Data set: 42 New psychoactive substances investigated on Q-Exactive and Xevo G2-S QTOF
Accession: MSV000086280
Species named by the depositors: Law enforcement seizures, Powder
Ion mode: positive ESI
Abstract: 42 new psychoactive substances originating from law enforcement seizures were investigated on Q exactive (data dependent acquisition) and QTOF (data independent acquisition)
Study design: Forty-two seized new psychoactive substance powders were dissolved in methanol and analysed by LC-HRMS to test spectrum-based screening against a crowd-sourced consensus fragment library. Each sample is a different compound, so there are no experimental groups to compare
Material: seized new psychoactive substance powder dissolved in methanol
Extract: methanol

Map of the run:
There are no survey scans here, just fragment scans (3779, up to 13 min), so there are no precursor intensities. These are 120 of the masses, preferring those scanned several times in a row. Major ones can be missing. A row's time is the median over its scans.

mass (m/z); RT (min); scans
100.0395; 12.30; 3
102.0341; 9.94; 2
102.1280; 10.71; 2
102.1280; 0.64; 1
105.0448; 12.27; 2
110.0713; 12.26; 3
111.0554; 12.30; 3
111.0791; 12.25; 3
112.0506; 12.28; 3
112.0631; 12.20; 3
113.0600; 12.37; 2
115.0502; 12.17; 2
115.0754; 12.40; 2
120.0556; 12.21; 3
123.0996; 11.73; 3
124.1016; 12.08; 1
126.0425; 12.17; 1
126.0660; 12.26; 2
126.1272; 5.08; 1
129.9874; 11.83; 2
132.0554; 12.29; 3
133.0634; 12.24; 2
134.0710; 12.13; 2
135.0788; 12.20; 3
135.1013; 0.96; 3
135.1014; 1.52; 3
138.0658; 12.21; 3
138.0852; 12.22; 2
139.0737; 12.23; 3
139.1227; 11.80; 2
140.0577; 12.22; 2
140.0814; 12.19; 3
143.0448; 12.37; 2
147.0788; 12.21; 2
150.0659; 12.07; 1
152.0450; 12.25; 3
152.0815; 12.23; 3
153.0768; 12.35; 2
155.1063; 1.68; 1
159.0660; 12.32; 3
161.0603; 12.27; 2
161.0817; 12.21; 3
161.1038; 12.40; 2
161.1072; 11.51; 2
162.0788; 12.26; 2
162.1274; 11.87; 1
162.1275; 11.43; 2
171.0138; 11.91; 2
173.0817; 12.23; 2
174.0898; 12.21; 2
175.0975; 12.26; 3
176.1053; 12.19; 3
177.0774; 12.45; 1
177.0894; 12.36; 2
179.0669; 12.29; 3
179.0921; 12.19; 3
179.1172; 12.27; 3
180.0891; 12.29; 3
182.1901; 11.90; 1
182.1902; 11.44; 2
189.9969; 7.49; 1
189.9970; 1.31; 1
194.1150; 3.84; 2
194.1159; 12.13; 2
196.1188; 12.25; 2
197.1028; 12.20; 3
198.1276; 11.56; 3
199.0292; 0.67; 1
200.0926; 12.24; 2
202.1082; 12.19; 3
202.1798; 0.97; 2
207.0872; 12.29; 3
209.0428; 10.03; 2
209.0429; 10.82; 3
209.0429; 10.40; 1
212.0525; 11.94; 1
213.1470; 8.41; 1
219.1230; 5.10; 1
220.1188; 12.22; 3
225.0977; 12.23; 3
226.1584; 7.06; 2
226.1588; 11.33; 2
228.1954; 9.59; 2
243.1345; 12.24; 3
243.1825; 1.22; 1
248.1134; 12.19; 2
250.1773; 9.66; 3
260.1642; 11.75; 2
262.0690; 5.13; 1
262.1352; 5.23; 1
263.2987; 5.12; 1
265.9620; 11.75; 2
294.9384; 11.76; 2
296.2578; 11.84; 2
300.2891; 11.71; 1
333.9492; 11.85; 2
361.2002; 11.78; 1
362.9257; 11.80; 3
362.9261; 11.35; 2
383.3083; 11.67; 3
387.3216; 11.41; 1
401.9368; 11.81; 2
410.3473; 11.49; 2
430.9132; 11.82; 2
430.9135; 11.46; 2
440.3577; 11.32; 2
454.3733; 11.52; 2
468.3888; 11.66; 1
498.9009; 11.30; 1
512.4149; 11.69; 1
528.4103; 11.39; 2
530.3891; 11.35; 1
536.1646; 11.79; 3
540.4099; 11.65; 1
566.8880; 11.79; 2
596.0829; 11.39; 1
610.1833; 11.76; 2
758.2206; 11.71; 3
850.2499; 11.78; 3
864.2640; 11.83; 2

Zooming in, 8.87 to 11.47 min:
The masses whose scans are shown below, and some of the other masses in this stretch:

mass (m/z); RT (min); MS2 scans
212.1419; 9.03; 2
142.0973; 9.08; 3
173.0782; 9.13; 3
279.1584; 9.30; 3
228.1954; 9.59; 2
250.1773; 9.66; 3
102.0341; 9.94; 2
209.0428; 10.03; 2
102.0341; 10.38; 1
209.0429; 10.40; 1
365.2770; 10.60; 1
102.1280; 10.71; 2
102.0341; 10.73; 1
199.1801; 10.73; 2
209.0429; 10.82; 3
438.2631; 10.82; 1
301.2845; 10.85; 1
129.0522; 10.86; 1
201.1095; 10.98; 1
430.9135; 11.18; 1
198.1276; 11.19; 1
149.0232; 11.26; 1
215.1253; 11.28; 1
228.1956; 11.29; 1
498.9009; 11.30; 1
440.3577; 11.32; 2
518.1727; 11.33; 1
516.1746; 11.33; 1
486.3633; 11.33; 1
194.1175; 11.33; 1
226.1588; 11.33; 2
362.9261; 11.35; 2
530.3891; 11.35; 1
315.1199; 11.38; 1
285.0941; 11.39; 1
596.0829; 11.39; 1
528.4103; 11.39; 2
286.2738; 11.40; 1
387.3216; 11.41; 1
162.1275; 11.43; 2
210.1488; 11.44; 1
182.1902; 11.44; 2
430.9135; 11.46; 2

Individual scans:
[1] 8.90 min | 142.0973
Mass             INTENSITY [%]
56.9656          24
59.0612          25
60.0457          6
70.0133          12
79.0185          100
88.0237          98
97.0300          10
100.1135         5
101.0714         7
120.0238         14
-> Likely formula C6H11N3O ([M+H]+, ion C6H12N3O+). Much of the strong signal is not assigned to this ion.

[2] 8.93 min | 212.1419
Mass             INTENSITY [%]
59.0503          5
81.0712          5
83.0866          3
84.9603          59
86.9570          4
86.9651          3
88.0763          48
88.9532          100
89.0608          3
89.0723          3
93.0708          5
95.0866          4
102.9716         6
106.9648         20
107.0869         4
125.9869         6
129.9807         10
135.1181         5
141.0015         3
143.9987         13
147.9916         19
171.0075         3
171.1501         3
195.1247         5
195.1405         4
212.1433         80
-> Tentative composition C13H19NNa+. Another ion of the same compound would help confirm this. Much of the strong signal is not assigned to this ion.

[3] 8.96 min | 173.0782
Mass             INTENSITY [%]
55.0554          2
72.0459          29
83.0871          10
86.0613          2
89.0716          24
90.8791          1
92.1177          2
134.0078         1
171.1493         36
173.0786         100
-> Ion formula C6H14NaO4+; adduct and structure open. Another ion of the same compound would help confirm this.

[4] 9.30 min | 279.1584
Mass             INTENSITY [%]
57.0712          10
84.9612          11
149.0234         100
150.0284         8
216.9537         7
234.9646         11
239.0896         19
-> Likely formula C16H22O4 ([M+H]+, ion C16H23O4+). Estimated probability 1.00. Class: Benzene and substituted derivatives.
Fragment ions: 57.0712: C4H9+; 149.0234: C8H5O3+ (C8H18O lost)

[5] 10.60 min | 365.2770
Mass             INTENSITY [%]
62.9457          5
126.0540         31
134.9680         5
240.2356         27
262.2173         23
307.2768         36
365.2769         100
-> [M+Na]+ of C19H38N2O3: Lauramidopropyl betaine, CCCCCCCCCCCC(=O)NCCC[N+](C)(C)CC(=O)[O-], or an isomer much like it. Estimated probability 0.94. Class: Carboxylic acids and derivatives.
Fragment ions: 307.2768: C19H35N2O+; 365.2769: C19H38N2NaO3+ (precursor)

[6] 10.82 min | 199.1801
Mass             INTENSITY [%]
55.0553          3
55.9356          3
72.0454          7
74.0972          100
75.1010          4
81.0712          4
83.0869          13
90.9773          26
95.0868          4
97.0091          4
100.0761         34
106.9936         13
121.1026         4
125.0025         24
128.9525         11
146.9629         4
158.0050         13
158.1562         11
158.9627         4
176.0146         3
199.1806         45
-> Likely formula C11H22N2O ([M+H]+, ion C11H23N2O+). Estimated probability 0.92.
Chance of each structure for C11H22N2O [M+H]+: 3-cyclohexyl-1,1-diethylurea, CCN(CC)C(=O)NC1CCCCC1 0.36; none of these 0.64
Fragment ions: 72.0454: C3H6NO+ (C8H17N lost); 74.0972: C4H12N+ (C7H11NO lost); 81.0712: C6H9+ (C5H14N2O lost); 83.0869: C6H11+ (C5H12N2O lost); 95.0868: C7H11+ (C4H12N2O lost); 100.0761: C5H10NO+ (C6H13N lost); 121.1026: C9H13+; 199.1806: C11H23N2O+ (precursor)

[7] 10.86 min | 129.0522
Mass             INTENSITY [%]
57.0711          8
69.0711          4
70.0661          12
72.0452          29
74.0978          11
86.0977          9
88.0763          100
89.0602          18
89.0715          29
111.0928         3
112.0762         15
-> Small ions: 89.0602 C4H9O2+, 72.0452 C3H6NO+, 57.0711 C4H9+. Possible markers: 89.0602 (polyethylene glycol unit). Formula: undetermined. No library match.

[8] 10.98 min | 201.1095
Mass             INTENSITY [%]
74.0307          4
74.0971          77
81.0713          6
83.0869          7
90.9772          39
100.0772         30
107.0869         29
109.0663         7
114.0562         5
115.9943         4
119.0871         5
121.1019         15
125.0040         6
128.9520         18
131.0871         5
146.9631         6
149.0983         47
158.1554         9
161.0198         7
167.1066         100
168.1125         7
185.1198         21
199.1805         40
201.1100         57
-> Formula: undetermined. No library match.

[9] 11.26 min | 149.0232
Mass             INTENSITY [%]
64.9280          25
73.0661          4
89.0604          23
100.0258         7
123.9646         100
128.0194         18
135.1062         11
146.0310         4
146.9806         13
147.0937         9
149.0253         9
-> Tentative composition C8H5O3+. Possibly formed in the source. Much of the strong signal is not assigned to this ion.

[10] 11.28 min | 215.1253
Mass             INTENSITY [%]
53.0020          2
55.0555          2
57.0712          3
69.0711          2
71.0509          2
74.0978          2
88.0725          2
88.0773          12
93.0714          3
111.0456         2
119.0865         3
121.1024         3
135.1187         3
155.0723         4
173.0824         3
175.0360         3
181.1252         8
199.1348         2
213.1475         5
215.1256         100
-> Small ions: 57.0712 C4H9+. Formula: undetermined. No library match.

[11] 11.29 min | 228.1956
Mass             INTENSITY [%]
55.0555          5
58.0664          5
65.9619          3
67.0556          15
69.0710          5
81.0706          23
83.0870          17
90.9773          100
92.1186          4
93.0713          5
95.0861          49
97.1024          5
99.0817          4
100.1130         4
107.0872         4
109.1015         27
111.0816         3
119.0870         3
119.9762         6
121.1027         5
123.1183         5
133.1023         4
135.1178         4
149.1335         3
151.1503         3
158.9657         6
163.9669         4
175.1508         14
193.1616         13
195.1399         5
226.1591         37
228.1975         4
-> Ion formula C13H26NO2+; adduct and structure open.

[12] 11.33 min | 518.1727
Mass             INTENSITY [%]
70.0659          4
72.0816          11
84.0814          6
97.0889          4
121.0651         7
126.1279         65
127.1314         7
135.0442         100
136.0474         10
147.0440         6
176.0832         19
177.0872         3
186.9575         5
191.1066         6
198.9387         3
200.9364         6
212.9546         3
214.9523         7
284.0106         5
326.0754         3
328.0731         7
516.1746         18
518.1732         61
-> Small ions: 126.1279 C8H16N+, 84.0814 C5H10N+, 72.0816 C4H10N+. Formula: undetermined. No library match.

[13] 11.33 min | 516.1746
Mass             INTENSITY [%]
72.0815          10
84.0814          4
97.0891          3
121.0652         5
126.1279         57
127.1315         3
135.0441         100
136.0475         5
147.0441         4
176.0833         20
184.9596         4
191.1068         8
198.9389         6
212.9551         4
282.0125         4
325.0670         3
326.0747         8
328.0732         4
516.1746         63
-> Small ions: 126.1279 C8H16N+, 72.0815 C4H10N+. Formula: undetermined. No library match.

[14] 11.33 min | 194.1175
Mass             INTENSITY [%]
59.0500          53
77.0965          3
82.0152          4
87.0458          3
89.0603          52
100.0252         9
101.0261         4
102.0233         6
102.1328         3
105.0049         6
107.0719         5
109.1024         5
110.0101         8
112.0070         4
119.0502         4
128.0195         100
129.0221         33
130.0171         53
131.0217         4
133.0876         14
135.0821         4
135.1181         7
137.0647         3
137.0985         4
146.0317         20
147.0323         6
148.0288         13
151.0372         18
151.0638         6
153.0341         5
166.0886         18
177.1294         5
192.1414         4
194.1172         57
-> Tentative composition C11H16NO2+. Much of the strong signal is not assigned to this ion.

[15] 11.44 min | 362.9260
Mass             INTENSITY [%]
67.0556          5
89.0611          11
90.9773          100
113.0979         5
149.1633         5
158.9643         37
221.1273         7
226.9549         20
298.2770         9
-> Likely salt cluster ion. Estimated probability 0.94.

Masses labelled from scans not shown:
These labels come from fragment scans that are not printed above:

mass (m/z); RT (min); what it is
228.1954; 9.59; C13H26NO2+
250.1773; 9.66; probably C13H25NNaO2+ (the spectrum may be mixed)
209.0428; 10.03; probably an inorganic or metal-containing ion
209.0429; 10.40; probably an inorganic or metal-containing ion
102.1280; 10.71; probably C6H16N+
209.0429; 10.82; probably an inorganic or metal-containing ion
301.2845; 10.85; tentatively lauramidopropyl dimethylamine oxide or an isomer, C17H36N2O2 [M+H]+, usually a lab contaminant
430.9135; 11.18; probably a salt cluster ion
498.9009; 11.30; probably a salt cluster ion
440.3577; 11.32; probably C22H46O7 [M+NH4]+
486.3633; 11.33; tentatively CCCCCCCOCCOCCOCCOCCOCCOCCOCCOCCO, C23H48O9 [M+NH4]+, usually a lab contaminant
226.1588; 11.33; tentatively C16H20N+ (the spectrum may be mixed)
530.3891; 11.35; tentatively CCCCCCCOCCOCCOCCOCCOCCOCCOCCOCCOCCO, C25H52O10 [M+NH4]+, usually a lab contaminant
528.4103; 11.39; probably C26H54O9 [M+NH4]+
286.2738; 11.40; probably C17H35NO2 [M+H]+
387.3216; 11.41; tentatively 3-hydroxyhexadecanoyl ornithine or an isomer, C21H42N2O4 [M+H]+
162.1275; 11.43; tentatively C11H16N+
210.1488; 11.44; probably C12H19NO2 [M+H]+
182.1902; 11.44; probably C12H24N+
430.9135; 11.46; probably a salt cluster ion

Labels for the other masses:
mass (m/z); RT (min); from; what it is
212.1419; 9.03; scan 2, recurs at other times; tentatively C13H19NNa+ (the spectrum may be mixed) (perhaps background, or a peak's tail)
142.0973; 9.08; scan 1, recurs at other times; probably C6H11N3O [M+H]+ (the spectrum may be mixed) (perhaps background, or a peak's tail)
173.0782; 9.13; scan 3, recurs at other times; probably C6H14NaO4+ (perhaps background, or a peak's tail)
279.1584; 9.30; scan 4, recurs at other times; probably C16H22O4 [M+H]+ (perhaps background, or a peak's tail)
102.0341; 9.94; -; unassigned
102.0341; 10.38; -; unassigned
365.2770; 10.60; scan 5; Lauramidopropyl betaine or an isomer, C19H38N2O3 [M+Na]+, usually a lab contaminant
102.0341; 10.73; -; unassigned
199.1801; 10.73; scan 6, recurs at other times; probably C11H22N2O [M+H]+ (perhaps background, or a peak's tail)
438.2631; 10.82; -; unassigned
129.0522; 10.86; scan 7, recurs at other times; unassigned (perhaps background, or a peak's tail)
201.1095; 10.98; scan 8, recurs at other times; unassigned (perhaps background, or a peak's tail)
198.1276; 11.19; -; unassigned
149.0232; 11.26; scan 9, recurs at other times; tentatively C8H5O3+ (the spectrum may be mixed) (perhaps background, or a peak's tail)
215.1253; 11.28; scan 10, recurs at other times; unassigned (perhaps background, or a peak's tail)
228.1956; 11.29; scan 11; probably C13H26NO2+
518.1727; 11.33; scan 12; unassigned
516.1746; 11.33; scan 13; unassigned
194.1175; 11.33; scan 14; tentatively C11H16NO2+ (the spectrum may be mixed)
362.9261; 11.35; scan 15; probably a salt cluster ion
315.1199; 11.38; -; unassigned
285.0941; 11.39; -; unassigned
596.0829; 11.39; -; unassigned